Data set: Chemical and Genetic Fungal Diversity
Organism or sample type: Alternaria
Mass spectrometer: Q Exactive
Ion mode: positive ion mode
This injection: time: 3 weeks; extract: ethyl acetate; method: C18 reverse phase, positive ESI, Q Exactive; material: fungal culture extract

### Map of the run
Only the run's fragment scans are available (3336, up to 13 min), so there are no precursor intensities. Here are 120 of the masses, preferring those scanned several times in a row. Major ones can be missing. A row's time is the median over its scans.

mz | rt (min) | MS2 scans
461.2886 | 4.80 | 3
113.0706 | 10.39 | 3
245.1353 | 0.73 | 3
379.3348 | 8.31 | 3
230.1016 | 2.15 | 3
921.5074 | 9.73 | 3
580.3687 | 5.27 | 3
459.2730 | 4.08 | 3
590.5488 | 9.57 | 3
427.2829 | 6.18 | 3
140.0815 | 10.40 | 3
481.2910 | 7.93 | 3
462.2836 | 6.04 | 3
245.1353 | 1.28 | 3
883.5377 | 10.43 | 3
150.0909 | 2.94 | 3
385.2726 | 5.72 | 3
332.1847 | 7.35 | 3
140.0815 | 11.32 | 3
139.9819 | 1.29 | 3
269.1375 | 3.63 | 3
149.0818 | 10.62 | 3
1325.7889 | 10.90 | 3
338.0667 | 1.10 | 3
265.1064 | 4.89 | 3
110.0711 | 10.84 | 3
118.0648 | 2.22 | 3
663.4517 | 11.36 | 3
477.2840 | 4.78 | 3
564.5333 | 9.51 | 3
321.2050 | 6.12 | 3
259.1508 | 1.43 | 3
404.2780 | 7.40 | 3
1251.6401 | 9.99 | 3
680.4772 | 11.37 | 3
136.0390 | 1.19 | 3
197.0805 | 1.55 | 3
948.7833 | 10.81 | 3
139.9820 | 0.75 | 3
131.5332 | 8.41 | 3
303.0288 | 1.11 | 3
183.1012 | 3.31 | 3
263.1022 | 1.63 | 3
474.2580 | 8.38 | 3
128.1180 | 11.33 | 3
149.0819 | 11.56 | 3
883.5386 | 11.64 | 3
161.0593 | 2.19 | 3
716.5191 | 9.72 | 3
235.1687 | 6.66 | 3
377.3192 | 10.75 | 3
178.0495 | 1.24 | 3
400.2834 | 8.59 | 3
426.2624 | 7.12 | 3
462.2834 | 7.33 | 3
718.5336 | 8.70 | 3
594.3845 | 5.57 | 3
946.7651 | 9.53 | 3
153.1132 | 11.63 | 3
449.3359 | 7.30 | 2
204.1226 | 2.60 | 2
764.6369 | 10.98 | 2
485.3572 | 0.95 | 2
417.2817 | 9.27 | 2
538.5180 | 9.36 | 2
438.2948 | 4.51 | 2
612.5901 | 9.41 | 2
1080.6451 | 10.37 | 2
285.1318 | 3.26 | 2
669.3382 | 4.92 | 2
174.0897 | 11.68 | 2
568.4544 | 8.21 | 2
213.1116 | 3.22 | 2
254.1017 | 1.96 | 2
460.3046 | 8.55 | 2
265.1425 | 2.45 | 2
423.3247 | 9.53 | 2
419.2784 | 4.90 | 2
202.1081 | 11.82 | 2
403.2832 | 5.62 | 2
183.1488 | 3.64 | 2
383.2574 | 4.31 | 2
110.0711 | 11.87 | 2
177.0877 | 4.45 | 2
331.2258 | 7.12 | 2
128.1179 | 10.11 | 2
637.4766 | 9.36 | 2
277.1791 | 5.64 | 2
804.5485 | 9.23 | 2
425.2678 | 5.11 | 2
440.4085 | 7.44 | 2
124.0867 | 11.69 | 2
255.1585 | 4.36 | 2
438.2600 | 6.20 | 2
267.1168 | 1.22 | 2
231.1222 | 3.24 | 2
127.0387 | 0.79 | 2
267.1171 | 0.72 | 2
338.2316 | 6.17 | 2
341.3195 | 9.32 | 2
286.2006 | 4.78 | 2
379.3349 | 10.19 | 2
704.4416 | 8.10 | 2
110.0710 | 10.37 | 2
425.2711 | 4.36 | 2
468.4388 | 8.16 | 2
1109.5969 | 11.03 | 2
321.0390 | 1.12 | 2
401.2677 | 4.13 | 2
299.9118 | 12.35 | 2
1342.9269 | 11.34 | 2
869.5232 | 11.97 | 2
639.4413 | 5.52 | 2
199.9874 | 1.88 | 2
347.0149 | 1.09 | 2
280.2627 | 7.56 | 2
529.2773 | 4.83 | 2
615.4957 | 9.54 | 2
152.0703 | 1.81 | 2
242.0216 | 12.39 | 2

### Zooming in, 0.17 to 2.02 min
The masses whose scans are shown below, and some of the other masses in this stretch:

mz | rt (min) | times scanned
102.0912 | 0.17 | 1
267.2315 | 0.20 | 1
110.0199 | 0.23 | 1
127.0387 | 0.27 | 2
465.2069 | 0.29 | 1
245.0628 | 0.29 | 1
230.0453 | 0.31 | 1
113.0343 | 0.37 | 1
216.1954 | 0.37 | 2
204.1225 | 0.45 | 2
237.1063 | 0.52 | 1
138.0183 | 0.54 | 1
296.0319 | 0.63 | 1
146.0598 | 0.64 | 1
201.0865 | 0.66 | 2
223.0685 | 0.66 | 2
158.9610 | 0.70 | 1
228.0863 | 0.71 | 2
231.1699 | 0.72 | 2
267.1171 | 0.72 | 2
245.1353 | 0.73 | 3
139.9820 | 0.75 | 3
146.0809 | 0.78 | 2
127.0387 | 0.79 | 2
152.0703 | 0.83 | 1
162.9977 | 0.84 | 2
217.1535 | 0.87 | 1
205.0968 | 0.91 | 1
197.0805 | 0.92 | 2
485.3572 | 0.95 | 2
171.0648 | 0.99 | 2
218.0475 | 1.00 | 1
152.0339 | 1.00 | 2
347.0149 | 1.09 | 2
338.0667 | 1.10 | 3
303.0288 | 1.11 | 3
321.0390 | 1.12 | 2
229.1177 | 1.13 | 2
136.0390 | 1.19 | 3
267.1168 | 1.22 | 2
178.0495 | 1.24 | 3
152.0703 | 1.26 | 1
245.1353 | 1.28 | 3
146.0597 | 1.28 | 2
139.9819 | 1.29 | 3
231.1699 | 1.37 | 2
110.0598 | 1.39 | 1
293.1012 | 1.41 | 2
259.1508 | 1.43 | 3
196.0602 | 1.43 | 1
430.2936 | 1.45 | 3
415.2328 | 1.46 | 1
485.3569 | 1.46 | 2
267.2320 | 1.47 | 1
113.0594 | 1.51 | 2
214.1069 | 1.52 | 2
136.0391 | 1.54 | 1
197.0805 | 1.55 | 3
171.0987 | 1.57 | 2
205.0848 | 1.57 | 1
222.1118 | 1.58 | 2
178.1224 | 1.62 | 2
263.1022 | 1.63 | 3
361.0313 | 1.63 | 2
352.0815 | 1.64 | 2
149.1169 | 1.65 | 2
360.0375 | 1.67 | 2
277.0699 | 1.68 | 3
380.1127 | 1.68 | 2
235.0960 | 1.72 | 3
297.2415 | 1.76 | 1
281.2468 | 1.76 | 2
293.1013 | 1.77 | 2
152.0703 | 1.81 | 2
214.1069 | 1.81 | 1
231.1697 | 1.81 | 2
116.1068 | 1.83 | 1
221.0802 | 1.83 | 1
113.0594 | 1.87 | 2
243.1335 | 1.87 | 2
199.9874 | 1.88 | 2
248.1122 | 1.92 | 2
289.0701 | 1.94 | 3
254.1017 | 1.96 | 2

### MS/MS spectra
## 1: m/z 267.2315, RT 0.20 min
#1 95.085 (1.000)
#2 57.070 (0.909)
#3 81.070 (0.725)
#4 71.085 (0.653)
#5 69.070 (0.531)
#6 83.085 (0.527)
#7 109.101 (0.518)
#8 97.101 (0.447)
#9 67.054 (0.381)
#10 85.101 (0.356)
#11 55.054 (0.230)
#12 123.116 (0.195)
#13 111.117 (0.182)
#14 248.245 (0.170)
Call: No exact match. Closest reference: FA 18:1 ([M+H]+ 283.2632), shifted by -16.0313 (-CH4). Ion C17H31O2+, neutral C17H30O2. The formula is firmer than the structure.
Peak assignments:
55.054 C4H7+
57.070 C4H9+
67.054 C5H7+
69.070 C5H9+ loss of C12H22O2
71.085 C5H11+ loss of C12H20O2
81.070 C6H9+ loss of C11H22O2
83.085 C6H11+ loss of C11H20O2
85.101 C6H13+ loss of C11H18O2
95.085 C7H11+ loss of C10H20O2
97.101 C7H13+ loss of C10H18O2
109.101 C8H13+ loss of C9H18O2
111.117 C8H15+ loss of C9H16O2
123.116 C9H15+ loss of C8H16O2

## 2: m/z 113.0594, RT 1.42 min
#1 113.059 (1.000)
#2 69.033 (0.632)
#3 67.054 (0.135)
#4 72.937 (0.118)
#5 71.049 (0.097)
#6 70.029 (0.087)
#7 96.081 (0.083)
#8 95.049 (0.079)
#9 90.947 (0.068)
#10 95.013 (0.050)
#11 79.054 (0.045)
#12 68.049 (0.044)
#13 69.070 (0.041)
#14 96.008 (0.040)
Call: Ion formula C6H9O2+; adduct and structure open. Estimated probability 1.00.
Chance of each structure for C6H10O3 [M+H-H2O]+:
(Hydroxyethyl)methacrylate, C=C(C)C(=O)OCCO, p=0.14
something else, p=0.86
Peak assignments:
67.054 C5H7+ loss of CH2O2
69.033 C4H5O+ loss of C2H4O
69.070 C5H9+ loss of CO2
71.049 C4H7O+ loss of C2H2O
95.049 C6H7O+ loss of H2O
113.059 C6H9O2+ precursor

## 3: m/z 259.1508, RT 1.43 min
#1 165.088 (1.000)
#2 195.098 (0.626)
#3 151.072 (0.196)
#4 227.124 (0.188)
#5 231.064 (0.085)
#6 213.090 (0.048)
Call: Likely formula C9H18N6O3 ([M+H]+, ion C9H19N6O3+). Estimated probability 0.97. Class: Triazines.
Chance of each structure for C9H18N6O3 [M+H]+:
COCNc1nc(NCOC)nc(NCOC)n1, p=0.45
COCNc1nc(N)nc(N(COC)COC)n1, p=0.24
something else, p=0.31
Peak assignments:
165.088 C6H9N6+
195.098 C7H11N6O+
227.124 C8H15N6O2+ loss of CH4O

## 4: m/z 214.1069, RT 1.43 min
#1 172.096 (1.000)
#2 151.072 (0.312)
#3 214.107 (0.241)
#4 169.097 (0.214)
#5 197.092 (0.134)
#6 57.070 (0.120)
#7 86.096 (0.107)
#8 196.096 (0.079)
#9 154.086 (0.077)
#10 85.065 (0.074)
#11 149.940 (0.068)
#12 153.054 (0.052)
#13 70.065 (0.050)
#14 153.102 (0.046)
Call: Ion formula C10H16NO4+; adduct and structure open. Estimated probability 1.00.
Peak assignments:
57.070 C4H9+ loss of C6H7NO4
70.065 C4H8N+ loss of C6H8O4
85.065 C5H9O+ loss of C5H7NO3
86.096 C5H12N+ loss of C5H4O4
153.054 C8H9O3+ loss of C2H7NO
154.086 C8H12NO2+ loss of C2H4O2
172.096 C8H14NO3+ loss of C2H2O
196.096 C10H14NO3+ loss of H2O
214.107 C10H16NO4+ precursor

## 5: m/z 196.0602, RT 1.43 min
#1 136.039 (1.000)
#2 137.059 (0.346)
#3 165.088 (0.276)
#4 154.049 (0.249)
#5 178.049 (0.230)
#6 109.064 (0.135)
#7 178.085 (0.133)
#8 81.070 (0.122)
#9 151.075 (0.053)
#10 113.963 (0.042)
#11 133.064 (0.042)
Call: Ion formula C9H10NO4+; adduct and structure open. Estimated probability 1.00. Class: Benzene and substituted derivatives.
Peak assignments:
81.070 C6H9+ loss of C3HNO4
109.064 C7H9O+ loss of C2HNO3
136.039 C7H6NO2+ loss of C2H4O2
137.059 C8H9O2+ loss of CHNO2
154.049 C7H8NO3+ loss of C2H2O
178.049 C9H8NO3+ loss of H2O

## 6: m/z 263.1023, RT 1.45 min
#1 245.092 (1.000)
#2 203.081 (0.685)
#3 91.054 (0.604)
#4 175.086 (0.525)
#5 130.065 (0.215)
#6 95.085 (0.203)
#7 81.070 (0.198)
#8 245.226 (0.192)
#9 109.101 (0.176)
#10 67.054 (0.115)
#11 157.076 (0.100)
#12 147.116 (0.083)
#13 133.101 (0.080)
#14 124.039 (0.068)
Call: Likely formula C13H14N2O4 ([M+H]+, ion C13H15N2O4+). Estimated probability 0.98. Class: Carboxylic acids and derivatives.
Chance of each structure for C13H14N2O4 [M+H]+:
O=C(O)CC1NC(=O)C(Cc2ccccc2)NC1=O, p=0.46
something else, p=0.54
Peak assignments:
67.054 C5H7+ loss of C8H8N2O4
81.070 C6H9+ loss of C7H6N2O4
91.054 C7H7+ loss of C6H8N2O4
95.085 C7H11+ loss of C6H4N2O4
124.039 C6H6NO2+ loss of C7H9NO2
130.065 C9H8N+ loss of C4H7NO4
133.101 C10H13+ loss of C3H2N2O4
147.116 C11H15+ loss of C2N2O4
157.076 C10H9N2+ loss of C3H6O4
175.086 C10H11N2O+ loss of C3H4O3
203.081 C11H11N2O2+ loss of C2H4O2
245.092 C13H13N2O3+ loss of H2O

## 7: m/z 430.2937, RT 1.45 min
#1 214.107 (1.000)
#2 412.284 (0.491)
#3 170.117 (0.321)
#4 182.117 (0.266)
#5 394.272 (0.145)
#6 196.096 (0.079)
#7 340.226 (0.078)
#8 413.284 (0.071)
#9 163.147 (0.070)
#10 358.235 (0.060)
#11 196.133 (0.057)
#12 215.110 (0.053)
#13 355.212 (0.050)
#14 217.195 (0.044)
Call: Level 3: C26H39NO4 | [M+H]+ | Oc1c(C(=O)C2C3C(C)CC(C)CC3C=CC2C2(C)OC2C)c(O)c(C(C)CC)n1C or isomer.
Peak assignments:
163.147 C12H19+
170.117 C9H16NO2+
182.117 C10H16NO2+
196.096 C10H14NO3+
196.133 C11H18NO2+
214.107 C10H16NO4+
217.195 C16H25+
340.226 C22H30NO2+ loss of C4H10O2
394.272 C26H36NO2+ loss of 2 H2O
412.284 C26H38NO3+ loss of H2O

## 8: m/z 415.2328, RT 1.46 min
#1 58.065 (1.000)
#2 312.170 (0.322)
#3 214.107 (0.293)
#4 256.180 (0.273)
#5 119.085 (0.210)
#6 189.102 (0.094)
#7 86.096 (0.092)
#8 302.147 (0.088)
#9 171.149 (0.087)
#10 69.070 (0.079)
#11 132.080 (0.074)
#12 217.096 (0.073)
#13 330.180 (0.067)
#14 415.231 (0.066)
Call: Level 3: C22H30N4O4 | [M+H]+ | Tentoxin or isomer | c1ccccc1C=C1C(=O)NCC(=O)N(C)C(C)C(=O)NC(CC(C)C)C(=O)N1C. Belongs to Organic acids and derivatives > Carboxylic acids and derivatives.
Peak assignments:
58.065 C3H8N+
69.070 C5H9+
86.096 C5H12N+
132.080 C9H10N+
171.149 C9H19N2O+
189.102 C11H13N2O+
217.096 C12H13N2O2+ loss of C10H18N2O2
256.180 C16H22N3+ loss of C6H9NO4
312.170 C18H22N3O2+ loss of C4H9NO2
330.180 C18H24N3O3+ loss of C4H7NO
415.231 C22H31N4O4+ precursor

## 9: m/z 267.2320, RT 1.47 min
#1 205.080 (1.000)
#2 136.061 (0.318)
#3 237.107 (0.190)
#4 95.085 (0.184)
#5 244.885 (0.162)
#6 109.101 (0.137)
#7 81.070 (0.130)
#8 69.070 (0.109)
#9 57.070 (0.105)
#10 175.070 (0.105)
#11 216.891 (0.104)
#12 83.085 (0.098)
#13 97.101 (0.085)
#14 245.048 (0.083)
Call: Ion formula C17H31O2+; adduct and structure open. Much of the strong signal is not assigned to this ion.

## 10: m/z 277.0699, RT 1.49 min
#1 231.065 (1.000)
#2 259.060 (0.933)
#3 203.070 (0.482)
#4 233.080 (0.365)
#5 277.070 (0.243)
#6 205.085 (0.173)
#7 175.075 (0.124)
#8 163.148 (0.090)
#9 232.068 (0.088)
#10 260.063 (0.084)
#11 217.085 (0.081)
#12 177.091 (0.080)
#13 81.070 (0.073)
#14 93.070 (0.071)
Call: Likely formula C14H12O6 ([M+H]+, ion C14H13O6+). Estimated probability 0.96.
Peak assignments:
81.070 C6H9+ loss of C8H4O6
93.070 C7H9+ loss of C7H4O6
175.075 C11H11O2+ loss of C3H2O4
177.091 C11H13O2+ loss of C3O4
203.070 C12H11O3+ loss of C2H2O3
205.085 C12H13O3+ loss of C2O3
231.065 C13H11O4+ loss of CH2O2
233.080 C13H13O4+ loss of CO2
259.060 C14H11O5+ loss of H2O
277.070 C14H13O6+ precursor

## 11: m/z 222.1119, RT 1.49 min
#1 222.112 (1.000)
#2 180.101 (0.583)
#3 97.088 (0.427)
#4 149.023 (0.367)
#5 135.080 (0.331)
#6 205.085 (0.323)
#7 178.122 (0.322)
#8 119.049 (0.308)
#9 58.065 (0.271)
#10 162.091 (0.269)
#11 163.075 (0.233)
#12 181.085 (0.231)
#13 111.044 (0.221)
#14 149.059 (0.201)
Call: Ion formula C12H16NO3+; adduct and structure open. Estimated probability 1.00.
Peak assignments:
58.065 C3H8N+ loss of C9H8O3
111.044 C6H7O2+ loss of C6H9NO
119.049 C8H7O+ loss of C4H9NO2
135.080 C9H11O+ loss of C3H5NO2
149.023 C8H5O3+ loss of C4H11N
149.059 C9H9O2+ loss of C3H7NO
162.091 C10H12NO+ loss of C2H4O2
163.075 C10H11O2+ loss of C2H5NO
178.122 C11H16NO+ loss of CO2
180.101 C10H14NO2+ loss of C2H2O
181.085 C10H13O3+ loss of C2H3N
205.085 C12H13O3+ loss of NH3
222.112 C12H16NO3+ precursor

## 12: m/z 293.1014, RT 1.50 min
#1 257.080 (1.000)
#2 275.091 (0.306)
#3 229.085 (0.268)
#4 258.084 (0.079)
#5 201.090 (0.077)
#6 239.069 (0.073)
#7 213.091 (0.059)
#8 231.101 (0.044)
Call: [M+H]+ of Altenuene (C15H16O6); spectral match. COc1cc(O)c2c(c1)C1=CC(O)C(O)CC1(C)OC2=O. Compound class: Benzopyrans.
Peak assignments:
201.090 C13H13O2+ loss of C2H4O4
213.091 C14H13O2+ loss of CH4O4
229.085 C14H13O3+ loss of CH2O2 + H2O
231.101 C14H15O3+ loss of CH2O3
239.069 C15H11O3+ loss of 3 H2O
257.080 C15H13O4+ loss of 2 H2O
275.091 C15H15O5+ loss of H2O

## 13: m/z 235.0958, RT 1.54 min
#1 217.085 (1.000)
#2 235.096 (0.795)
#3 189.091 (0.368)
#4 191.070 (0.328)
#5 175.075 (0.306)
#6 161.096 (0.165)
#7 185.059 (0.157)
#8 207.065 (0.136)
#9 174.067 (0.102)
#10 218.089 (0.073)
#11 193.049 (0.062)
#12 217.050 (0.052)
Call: Likely formula C13H14O4 ([M+H]+, ion C13H15O4+). Estimated probability 0.84.
Peak assignments:
161.096 C11H13O+ loss of C2H2O3
174.067 C11H10O2+•
175.075 C11H11O2+ loss of C2H4O2
185.059 C12H9O2+
189.091 C12H13O2+ loss of CH2O2
191.070 C11H11O3+ loss of C2H4O
193.049 C10H9O4+ loss of C3H6
207.065 C11H11O4+ loss of C2H4
217.085 C13H13O3+ loss of H2O
235.096 C13H15O4+ precursor

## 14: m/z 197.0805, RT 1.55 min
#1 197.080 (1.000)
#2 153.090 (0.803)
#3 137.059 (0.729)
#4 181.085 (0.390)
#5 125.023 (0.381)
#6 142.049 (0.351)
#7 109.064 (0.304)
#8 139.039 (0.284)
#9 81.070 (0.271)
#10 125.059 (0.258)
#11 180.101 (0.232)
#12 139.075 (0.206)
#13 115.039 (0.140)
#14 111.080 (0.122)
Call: Ion formula C10H13O4+; adduct and structure open. Estimated probability 0.99.
Peak assignments:
81.070 C6H9+ loss of C4H4O4
109.064 C7H9O+ loss of C3H4O3
111.080 C7H11O+ loss of C3H2O3
115.039 C5H7O3+ loss of C5H6O
125.023 C6H5O3+ loss of C4H8O
125.059 C7H9O2+ loss of C3H4O2
137.059 C8H9O2+ loss of C2H4O2
139.039 C7H7O3+ loss of C3H6O
139.075 C8H11O2+ loss of C2H2O2
153.090 C9H13O2+ loss of CO2
197.080 C10H13O4+ precursor

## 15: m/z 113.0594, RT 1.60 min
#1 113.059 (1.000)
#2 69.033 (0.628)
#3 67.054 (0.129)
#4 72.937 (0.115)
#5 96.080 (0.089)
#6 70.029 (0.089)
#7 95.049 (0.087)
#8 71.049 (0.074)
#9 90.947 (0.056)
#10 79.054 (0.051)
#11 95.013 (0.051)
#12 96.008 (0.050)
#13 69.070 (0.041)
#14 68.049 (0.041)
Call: Ion formula C6H9O2+; adduct and structure open. Estimated probability 1.00.
Chance of each structure for C6H10O3 [M+H-H2O]+:
(Hydroxyethyl)methacrylate, C=C(C)C(=O)OCCO, p=0.14
something else, p=0.86
Peak assignments:
67.054 C5H7+ loss of CH2O2
69.033 C4H5O+ loss of C2H4O
69.070 C5H9+ loss of CO2
71.049 C4H7O+ loss of C2H2O
95.049 C6H7O+ loss of H2O
113.059 C6H9O2+ precursor

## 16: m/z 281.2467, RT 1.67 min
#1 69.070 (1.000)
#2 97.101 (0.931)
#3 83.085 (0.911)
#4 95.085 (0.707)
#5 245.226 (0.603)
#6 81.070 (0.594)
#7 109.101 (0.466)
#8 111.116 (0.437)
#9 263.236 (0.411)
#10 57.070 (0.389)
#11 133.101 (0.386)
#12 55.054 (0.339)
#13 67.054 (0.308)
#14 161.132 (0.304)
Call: Ion formula C18H33O2+; adduct and structure open. Estimated probability 1.00. Class: Fatty Acyls.
Peak assignments:
55.054 C4H7+
57.070 C4H9+
67.054 C5H7+
69.070 C5H9+
81.070 C6H9+
83.085 C6H11+ loss of C12H22O2
95.085 C7H11+ loss of C11H22O2
97.101 C7H13+ loss of C11H20O2
109.101 C8H13+ loss of C10H20O2
111.116 C8H15+ loss of C10H18O2
133.101 C10H13+
245.226 C18H29+ loss of 2 H2O
263.236 C18H31O+ loss of H2O

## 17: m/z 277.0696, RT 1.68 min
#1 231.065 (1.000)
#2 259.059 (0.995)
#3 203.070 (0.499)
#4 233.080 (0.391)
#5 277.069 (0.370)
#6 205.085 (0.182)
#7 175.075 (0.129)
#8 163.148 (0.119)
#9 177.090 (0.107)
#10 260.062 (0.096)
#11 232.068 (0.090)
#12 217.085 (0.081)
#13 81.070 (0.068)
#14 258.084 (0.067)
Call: Likely formula C14H12O6 ([M+H]+, ion C14H13O6+). Estimated probability 0.96.
Peak assignments:
81.070 C6H9+ loss of C8H4O6
175.075 C11H11O2+ loss of C3H2O4
177.090 C11H13O2+ loss of C3O4
203.070 C12H11O3+ loss of C2H2O3
205.085 C12H13O3+ loss of C2O3
231.065 C13H11O4+ loss of CH2O2
233.080 C13H13O4+ loss of CO2
259.059 C14H11O5+ loss of H2O
277.069 C14H13O6+ precursor

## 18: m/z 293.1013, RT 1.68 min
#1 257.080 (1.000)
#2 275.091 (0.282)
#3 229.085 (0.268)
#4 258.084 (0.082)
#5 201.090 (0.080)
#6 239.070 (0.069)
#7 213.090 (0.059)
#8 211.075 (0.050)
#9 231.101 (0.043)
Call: [M+H]+, C15H16O6, COc1cc(O)c2c(c1)C1=CC(O)C(O)CC1(C)OC2=O, Altenuene [level 2]. Class: Benzopyrans.
Peak assignments:
201.090 C13H13O2+ loss of C2H4O4
211.075 C14H11O2+
213.090 C14H13O2+ loss of CH4O4
229.085 C14H13O3+ loss of CH2O2 + H2O
231.101 C14H15O3+ loss of CH2O3
239.070 C15H11O3+ loss of 3 H2O
257.080 C15H13O4+ loss of 2 H2O
275.091 C15H15O5+ loss of H2O

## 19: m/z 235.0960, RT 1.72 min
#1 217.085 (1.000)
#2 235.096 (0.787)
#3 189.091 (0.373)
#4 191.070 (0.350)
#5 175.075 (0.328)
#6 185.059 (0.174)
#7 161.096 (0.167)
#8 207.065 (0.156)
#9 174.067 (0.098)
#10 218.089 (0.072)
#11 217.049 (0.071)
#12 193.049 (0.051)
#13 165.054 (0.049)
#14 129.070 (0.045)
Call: Likely formula C13H14O4 ([M+H]+, ion C13H15O4+). Estimated probability 0.83.
Peak assignments:
129.070 C10H9+ loss of C3H6O4
161.096 C11H13O+ loss of C2H2O3
165.054 C9H9O3+ loss of C4H6O
175.075 C11H11O2+ loss of C2H4O2
185.059 C12H9O2+
189.091 C12H13O2+ loss of CH2O2
191.070 C11H11O3+ loss of C2H4O
193.049 C10H9O4+ loss of C3H6
207.065 C11H11O4+ loss of C2H4
217.085 C13H13O3+ loss of H2O
235.096 C13H15O4+ precursor

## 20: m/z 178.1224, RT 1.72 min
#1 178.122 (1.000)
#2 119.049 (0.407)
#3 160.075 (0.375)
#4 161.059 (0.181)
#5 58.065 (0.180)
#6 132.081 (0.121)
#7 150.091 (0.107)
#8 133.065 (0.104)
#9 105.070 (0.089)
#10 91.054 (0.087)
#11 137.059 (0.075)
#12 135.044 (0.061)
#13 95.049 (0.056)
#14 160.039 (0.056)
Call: Ion formula C11H16NO+; adduct and structure open. Estimated probability 0.96.
Chance of each structure for C11H16NO [M]+:
(2-formylphenyl)methyl-trimethylazanium, C[N+](C)(C)Cc1ccccc1C=O, p=0.25
trimethyl(phenacyl)azanium, C[N+](C)(C)CC(=O)c1ccccc1, p=0.04
(3-formylphenyl)methyl-trimethylazanium, C[N+](C)(C)Cc1cccc(C=O)c1, p=0.03
something else, p=0.68
Peak assignments:
58.065 C3H8N+ loss of C8H8O
91.054 C7H7+ loss of C4H9NO
95.049 C6H7O+ loss of C5H9N
105.070 C8H9+ loss of C3H7NO
119.049 C8H7O+ loss of C3H9N
132.081 C9H10N+ loss of C2H6O
133.065 C9H9O+ loss of C2H7N
150.091 C9H12NO+ loss of C2H4
178.122 C11H16NO+ precursor

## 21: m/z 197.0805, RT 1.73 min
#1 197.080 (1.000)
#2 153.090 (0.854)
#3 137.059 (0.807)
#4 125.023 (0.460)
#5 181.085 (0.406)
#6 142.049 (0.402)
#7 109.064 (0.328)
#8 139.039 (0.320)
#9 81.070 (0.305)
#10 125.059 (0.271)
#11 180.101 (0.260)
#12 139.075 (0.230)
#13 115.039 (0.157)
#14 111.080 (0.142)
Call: Ion formula C10H13O4+; adduct and structure open. Estimated probability 0.99.
Peak assignments:
81.070 C6H9+ loss of C4H4O4
109.064 C7H9O+ loss of C3H4O3
111.080 C7H11O+ loss of C3H2O3
115.039 C5H7O3+ loss of C5H6O
125.023 C6H5O3+ loss of C4H8O
125.059 C7H9O2+ loss of C3H4O2
137.059 C8H9O2+ loss of C2H4O2
139.039 C7H7O3+ loss of C3H6O
139.075 C8H11O2+ loss of C2H2O2
153.090 C9H13O2+ loss of CO2
197.080 C10H13O4+ precursor

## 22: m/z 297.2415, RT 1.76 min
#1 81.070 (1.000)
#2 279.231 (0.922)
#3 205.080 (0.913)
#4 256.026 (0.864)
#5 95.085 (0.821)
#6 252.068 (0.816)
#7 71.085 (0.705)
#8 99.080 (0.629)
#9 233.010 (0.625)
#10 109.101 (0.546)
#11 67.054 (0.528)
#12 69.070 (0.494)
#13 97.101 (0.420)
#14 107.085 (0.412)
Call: Ion formula C18H33O3+; adduct and structure open. Estimated probability 1.00.
Peak assignments:
67.054 C5H7+
69.070 C5H9+
71.085 C5H11+
81.070 C6H9+
95.085 C7H11+
97.101 C7H13+
99.080 C6H11O+ loss of C12H22O2
107.085 C8H11+ loss of C10H22O3
109.101 C8H13+ loss of C10H20O3
279.231 C18H31O2+ loss of H2O

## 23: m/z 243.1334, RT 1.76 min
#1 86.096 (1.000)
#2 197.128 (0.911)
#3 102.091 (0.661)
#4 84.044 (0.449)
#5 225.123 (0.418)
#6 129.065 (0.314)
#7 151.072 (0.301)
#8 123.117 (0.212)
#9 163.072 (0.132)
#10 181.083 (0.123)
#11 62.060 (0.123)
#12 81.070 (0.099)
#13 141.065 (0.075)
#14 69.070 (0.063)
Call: Likely formula C11H18N2O4 ([M+H]+, ion C11H19N2O4+). Estimated probability 0.80. Class: Carboxylic acids and derivatives.
Chance of each structure for C11H18N2O4 [M+H]+:
3-(5-butan-2-yl-3,6-dioxopiperazin-2-yl)propanoic acid, CCC(C)C1NC(=O)C(CCC(=O)O)NC1=O, p=0.07
PyroglutamylIsoleucine, CCC(C)C(NC(=O)C1CCC(=O)N1)C(=O)O, p=0.06
Pyroglutamylleucine, CC(C)CC(NC(=O)C1CCC(=O)N1)C(=O)O, p=0.05
something else, p=0.82
Peak assignments:
62.060 C2H8NO+ loss of C9H11NO3
69.070 C5H9+ loss of C6H10N2O4
81.070 C6H9+ loss of C5H10N2O4
84.044 C4H6NO+ loss of C7H13NO3
86.096 C5H12N+ loss of C6H7NO4
102.091 C5H12NO+ loss of C6H7NO3
123.117 C9H15+ loss of C2H4N2O4
129.065 C5H9N2O2+ loss of C6H10O2
141.065 C6H9N2O2+ loss of C5H10O2
197.128 C10H17N2O2+ loss of CH2O2
225.123 C11H17N2O3+ loss of H2O

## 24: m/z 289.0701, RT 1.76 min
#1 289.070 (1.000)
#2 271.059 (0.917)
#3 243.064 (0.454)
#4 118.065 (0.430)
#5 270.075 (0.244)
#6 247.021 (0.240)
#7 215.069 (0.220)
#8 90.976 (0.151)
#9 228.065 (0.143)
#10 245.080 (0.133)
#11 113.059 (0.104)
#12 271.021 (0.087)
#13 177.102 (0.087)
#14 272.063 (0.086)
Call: Likely formula C15H12O6 ([M+H]+, ion C15H13O6+). Estimated probability 0.98.
Chance of each structure for C15H12O6 [M+H]+:
Dehydroaltenusin, COc1cc(O)c2c(c1)C1=CC(=O)C(O)=CC1(C)OC2=O, p=0.08
Alterlactone, COc1cc(O)c2c(c1)-c1cc(O)c(O)cc1COC2=O, p=0.07
COc1cc(O)c2c(c1)C1(C=C(O)C(=O)C=C1C)OC2=O, p=0.05
something else, p=0.80
Peak assignments:
215.069 C13H11O3+ loss of C2H2O3
243.064 C14H11O4+ loss of CH2O2
245.080 C14H13O4+ loss of CO2
271.059 C15H11O5+ loss of H2O
289.070 C15H13O6+ precursor

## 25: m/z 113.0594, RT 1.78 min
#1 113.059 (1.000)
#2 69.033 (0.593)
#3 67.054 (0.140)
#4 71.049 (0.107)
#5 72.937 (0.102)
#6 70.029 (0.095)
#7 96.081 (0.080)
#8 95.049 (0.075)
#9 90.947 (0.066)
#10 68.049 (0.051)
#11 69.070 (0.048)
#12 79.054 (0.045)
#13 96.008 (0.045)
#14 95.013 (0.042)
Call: Ion formula C6H9O2+; adduct and structure open. Estimated probability 1.00.
Chance of each structure for C6H10O3 [M+H-H2O]+:
(Hydroxyethyl)methacrylate, C=C(C)C(=O)OCCO, p=0.14
something else, p=0.86
Peak assignments:
67.054 C5H7+ loss of CH2O2
69.033 C4H5O+ loss of C2H4O
69.070 C5H9+ loss of CO2
71.049 C4H7O+ loss of C2H2O
95.049 C6H7O+ loss of H2O
113.059 C6H9O2+ precursor

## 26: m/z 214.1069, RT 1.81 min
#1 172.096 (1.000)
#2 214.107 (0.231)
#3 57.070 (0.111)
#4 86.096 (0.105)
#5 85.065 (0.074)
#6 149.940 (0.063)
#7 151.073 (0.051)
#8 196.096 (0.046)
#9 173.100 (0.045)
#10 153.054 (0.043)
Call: Ion formula C10H16NO4+; adduct and structure open. Estimated probability 1.00.
Peak assignments:
57.070 C4H9+ loss of C6H7NO4
85.065 C5H9O+ loss of C5H7NO3
86.096 C5H12N+ loss of C5H4O4
153.054 C8H9O3+ loss of C2H7NO
172.096 C8H14NO3+ loss of C2H2O
196.096 C10H14NO3+ loss of H2O
214.107 C10H16NO4+ precursor

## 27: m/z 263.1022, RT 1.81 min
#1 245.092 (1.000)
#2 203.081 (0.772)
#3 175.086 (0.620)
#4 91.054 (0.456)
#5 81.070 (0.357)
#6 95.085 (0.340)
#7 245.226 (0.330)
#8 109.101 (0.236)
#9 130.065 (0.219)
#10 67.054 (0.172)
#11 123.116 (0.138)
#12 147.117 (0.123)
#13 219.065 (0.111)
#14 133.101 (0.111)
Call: Likely formula C13H14N2O4 ([M+H]+, ion C13H15N2O4+). Estimated probability 0.97. Class: Carboxylic acids and derivatives.
Chance of each structure for C13H14N2O4 [M+H]+:
O=C(O)CC1NC(=O)C(Cc2ccccc2)NC1=O, p=0.46
something else, p=0.54
Peak assignments:
67.054 C5H7+ loss of C8H8N2O4
81.070 C6H9+ loss of C7H6N2O4
91.054 C7H7+ loss of C6H8N2O4
95.085 C7H11+ loss of C6H4N2O4
130.065 C9H8N+ loss of C4H7NO4
133.101 C10H13+ loss of C3H2N2O4
147.117 C11H15+ loss of C2N2O4
175.086 C10H11N2O+ loss of C3H4O3
203.081 C11H11N2O2+ loss of C2H4O2
219.065 C12H11O4+ loss of CH4N2
245.092 C13H13N2O3+ loss of H2O

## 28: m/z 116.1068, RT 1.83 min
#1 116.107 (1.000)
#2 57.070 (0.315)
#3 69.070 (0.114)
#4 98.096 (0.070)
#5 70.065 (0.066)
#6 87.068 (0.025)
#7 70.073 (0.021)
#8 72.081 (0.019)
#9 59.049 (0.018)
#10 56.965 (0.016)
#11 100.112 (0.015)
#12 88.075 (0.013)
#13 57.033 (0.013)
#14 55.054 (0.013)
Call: Ion formula C6H14NO+; adduct and structure open. Estimated probability 1.00.
Peak assignments:
55.054 C4H7+ loss of C2H7NO
57.033 C3H5O+ loss of C3H9N
57.070 C4H9+ loss of C2H5NO
59.049 C3H7O+ loss of C3H7N
69.070 C5H9+ loss of CH5NO
70.065 C4H8N+ loss of C2H6O
72.081 C4H10N+ loss of C2H4O
88.075 C4H10NO+ loss of C2H4
98.096 C6H12N+ loss of H2O
116.107 C6H14NO+ precursor

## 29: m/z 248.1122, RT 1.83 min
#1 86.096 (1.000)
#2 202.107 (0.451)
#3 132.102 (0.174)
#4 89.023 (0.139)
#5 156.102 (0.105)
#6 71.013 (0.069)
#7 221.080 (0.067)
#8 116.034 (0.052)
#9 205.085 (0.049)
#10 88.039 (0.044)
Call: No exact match. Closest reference: 2-(3-carboxypropanoylamino)-3-methylpentanoic acid, CCC(C)C(NC(=O)CCC(=O)O)C(=O)O ([M+H]+ 232.1179), shifted by +15.9949 (+O). Formula C10H17NO6, [M+H]+. Treat the relationship as a lead only.
Peak assignments:
71.013 C3H3O2+ loss of C7H15NO4
86.096 C5H12N+ loss of C5H6O6
88.039 C3H6NO2+ loss of C7H12O4
89.023 C3H5O3+ loss of C7H13NO3
116.034 C4H6NO3+ loss of C6H12O3
132.102 C6H14NO2+ loss of C4H4O4
202.107 C9H16NO4+ loss of CH2O2

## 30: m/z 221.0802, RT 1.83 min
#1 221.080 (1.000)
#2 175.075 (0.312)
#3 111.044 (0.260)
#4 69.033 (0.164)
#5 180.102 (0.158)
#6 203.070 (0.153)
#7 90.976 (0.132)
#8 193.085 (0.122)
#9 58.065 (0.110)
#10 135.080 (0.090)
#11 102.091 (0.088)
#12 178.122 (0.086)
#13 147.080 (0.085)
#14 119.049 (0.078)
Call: Ion formula C12H13O4+; adduct and structure open. Estimated probability 1.00.
Peak assignments:
69.033 C4H5O+ loss of C8H8O3
111.044 C6H7O2+ loss of C6H6O2
119.049 C8H7O+ loss of C4H6O3
135.080 C9H11O+ loss of C3H2O3
147.080 C10H11O+ loss of C2H2O3
175.075 C11H11O2+ loss of CH2O2
193.085 C11H13O3+ loss of CO
203.070 C12H11O3+ loss of H2O
221.080 C12H13O4+ precursor

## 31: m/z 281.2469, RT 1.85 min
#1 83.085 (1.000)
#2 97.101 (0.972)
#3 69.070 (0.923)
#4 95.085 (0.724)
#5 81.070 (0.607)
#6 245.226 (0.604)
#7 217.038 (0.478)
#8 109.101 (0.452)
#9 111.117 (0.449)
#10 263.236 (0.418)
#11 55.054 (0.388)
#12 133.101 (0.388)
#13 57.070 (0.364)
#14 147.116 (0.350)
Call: Ion formula C18H33O2+; adduct and structure open. Estimated probability 1.00. Class: Fatty Acyls.
Peak assignments:
55.054 C4H7+
57.070 C4H9+
69.070 C5H9+
81.070 C6H9+
83.085 C6H11+ loss of C12H22O2
95.085 C7H11+ loss of C11H22O2
97.101 C7H13+ loss of C11H20O2
109.101 C8H13+ loss of C10H20O2
111.117 C8H15+ loss of C10H18O2
133.101 C10H13+
147.116 C11H15+
245.226 C18H29+ loss of 2 H2O
263.236 C18H31O+ loss of H2O

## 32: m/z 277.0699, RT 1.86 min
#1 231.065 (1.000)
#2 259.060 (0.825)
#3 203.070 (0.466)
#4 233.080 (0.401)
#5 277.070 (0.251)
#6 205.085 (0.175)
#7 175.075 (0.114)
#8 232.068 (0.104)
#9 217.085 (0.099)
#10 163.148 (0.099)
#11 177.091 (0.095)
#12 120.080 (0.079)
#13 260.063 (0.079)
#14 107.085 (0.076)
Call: Likely formula C14H12O6 ([M+H]+, ion C14H13O6+). Estimated probability 0.96.
Peak assignments:
175.075 C11H11O2+ loss of C3H2O4
177.091 C11H13O2+ loss of C3O4
203.070 C12H11O3+ loss of C2H2O3
205.085 C12H13O3+ loss of C2O3
231.065 C13H11O4+ loss of CH2O2
233.080 C13H13O4+ loss of CO2
259.060 C14H11O5+ loss of H2O
277.070 C14H13O6+ precursor

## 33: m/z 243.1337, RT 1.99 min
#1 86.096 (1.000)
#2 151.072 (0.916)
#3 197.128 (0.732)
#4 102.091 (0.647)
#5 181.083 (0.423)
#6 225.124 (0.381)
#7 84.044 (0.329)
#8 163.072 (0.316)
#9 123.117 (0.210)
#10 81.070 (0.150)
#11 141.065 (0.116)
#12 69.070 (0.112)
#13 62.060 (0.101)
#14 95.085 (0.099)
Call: Likely formula C11H18N2O4 ([M+H]+, ion C11H19N2O4+). Estimated probability 0.77. Class: Carboxylic acids and derivatives.
Peak assignments:
62.060 C2H8NO+ loss of C9H11NO3
69.070 C5H9+ loss of C6H10N2O4
81.070 C6H9+ loss of C5H10N2O4
84.044 C4H6NO+ loss of C7H13NO3
86.096 C5H12N+ loss of C6H7NO4
95.085 C7H11+ loss of C4H8N2O4
102.091 C5H12NO+ loss of C6H7NO3
123.117 C9H15+ loss of C2H4N2O4
141.065 C6H9N2O2+ loss of C5H10O2
197.128 C10H17N2O2+ loss of CH2O2

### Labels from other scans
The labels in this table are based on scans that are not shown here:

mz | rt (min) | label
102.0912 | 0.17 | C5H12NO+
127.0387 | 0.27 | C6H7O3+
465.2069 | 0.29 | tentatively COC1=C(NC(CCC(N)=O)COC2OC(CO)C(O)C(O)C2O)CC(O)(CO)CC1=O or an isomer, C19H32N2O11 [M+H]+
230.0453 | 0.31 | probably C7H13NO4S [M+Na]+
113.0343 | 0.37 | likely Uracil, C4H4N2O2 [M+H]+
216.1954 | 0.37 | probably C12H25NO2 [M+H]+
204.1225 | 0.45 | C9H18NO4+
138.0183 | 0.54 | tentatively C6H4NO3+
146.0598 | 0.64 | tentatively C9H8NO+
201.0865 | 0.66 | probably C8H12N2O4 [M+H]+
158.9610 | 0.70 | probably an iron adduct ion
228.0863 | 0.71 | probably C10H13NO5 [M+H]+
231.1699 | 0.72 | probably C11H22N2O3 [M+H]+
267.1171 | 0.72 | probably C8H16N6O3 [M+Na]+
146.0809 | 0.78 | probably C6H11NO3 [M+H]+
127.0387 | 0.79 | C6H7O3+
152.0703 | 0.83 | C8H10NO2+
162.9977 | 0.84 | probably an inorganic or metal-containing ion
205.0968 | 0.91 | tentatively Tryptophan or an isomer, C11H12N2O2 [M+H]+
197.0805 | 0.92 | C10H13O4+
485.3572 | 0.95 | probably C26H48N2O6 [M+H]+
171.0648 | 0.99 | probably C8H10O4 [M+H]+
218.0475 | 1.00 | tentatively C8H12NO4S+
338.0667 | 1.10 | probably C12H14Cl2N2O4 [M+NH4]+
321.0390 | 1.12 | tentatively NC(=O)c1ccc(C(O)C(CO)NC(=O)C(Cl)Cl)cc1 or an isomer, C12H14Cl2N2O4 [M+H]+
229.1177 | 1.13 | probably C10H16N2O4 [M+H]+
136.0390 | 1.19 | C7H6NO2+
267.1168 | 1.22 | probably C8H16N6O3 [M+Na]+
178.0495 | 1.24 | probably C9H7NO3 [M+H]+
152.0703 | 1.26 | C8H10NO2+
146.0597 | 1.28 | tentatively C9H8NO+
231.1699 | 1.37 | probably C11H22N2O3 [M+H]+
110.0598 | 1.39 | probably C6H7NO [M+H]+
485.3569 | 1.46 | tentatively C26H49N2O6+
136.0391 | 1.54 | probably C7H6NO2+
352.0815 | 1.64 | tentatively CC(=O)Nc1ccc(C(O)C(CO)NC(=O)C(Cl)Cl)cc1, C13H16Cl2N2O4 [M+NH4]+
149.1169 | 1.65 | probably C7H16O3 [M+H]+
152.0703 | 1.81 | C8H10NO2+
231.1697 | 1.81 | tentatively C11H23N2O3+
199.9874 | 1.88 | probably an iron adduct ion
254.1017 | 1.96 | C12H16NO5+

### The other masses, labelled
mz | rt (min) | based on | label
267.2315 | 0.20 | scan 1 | probably C17H30O2 [M+H]+
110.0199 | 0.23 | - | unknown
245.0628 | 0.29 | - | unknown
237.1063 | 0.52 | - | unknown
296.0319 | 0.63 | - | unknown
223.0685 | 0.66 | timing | probably [M+Na]+ of the molecule that gives 201.0865 (C8H12N2O4)
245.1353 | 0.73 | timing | probably [M+H]+ of the molecule that gives 267.1171 (C8H16N6O3)
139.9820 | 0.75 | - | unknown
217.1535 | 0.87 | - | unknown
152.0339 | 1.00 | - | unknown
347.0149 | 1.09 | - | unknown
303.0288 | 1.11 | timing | probably [M+H-H2O]+ of the molecule that gives 321.0390 (tentatively NC(=O)c1ccc(C(O)C(CO)NC(=O)C(Cl)Cl)cc1 or an isomer)
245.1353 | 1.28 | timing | probably [M+H]+ of the molecule that gives 267.1168 (C8H16N6O3)
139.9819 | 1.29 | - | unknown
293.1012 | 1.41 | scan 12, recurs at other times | putatively Altenuene, C15H16O6 [M+H]+ (perhaps background, or a peak's tail)
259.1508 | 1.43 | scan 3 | probably C9H18N6O3 [M+H]+
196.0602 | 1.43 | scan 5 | C9H10NO4+
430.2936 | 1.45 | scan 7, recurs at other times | tentatively CCC(C)c1c(O)c(C(=O)C2C3C(C)CC(C)CC3C=CC2C2(C)OC2C)c(O)n1C or an isomer, C26H39NO4 [M+H]+ (perhaps background, or a peak's tail)
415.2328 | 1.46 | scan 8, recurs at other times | tentatively Tentoxin or an isomer, C22H30N4O4 [M+H]+ (perhaps background, or a peak's tail)
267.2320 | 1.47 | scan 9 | probably C17H31O2+ (the spectrum may be mixed)
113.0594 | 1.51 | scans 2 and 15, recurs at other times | C6H9O2+ (perhaps background, or a peak's tail)
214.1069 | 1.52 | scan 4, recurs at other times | C10H16NO4+ (perhaps background, or a peak's tail)
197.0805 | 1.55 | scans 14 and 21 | C10H13O4+
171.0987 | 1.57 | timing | probably [M+Na]+ of the molecule that gives 149.1169 (C7H16O3)
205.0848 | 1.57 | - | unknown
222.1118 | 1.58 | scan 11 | C12H16NO3+
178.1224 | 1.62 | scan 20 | C11H16NO+
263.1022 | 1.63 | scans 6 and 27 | probably C13H14N2O4 [M+H]+
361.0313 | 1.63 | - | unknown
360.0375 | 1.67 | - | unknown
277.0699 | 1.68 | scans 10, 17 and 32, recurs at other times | probably C14H12O6 [M+H]+ (perhaps background, or a peak's tail)
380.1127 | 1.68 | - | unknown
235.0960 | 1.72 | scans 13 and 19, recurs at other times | probably C13H14O4 [M+H]+ (perhaps background, or a peak's tail)
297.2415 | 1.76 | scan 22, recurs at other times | C18H33O3+ (perhaps background, or a peak's tail)
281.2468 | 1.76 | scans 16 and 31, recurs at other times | C18H33O2+ (perhaps background, or a peak's tail)
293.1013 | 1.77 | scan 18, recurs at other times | putatively Altenuene, C15H16O6 [M+H]+ (perhaps background, or a peak's tail)
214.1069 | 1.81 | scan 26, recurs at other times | C10H16NO4+ (perhaps background, or a peak's tail)
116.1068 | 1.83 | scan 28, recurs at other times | C6H14NO+ (perhaps background, or a peak's tail)
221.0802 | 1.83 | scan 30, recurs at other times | C12H13O4+ (perhaps background, or a peak's tail)
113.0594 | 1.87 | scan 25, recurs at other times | C6H9O2+ (perhaps background, or a peak's tail)
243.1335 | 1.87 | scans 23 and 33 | probably C11H18N2O4 [M+H]+
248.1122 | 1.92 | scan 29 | probably C10H17NO6 [M+H]+
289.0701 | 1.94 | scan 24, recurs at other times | probably C15H12O6 [M+H]+ (perhaps background, or a peak's tail)

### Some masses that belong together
- At 0.66 min, 2 masses probably come from one molecule, C8H12N2O4: 201.0865 [M+H]+ and 223.0685 [M+Na]+.
- At 0.72 min, 2 masses probably come from one molecule, C8H16N6O3: 267.1171 [M+Na]+ and 245.1353 [M+H]+.
- At 1.12 min, 2 masses probably come from one molecule, tentatively NC(=O)c1ccc(C(O)C(CO)NC(=O)C(Cl)Cl)cc1 or an isomer (C12H14Cl2N2O4): 321.0390 [M+H]+ and 303.0288 [M+H-H2O]+.
- At 1.22 min, 2 masses probably come from one molecule, C8H16N6O3: 267.1168 [M+Na]+ and 245.1353 [M+H]+.
- At 1.65 min, 2 masses probably come from one molecule, C7H16O3: 149.1169 [M+H]+ and 171.0987 [M+Na]+.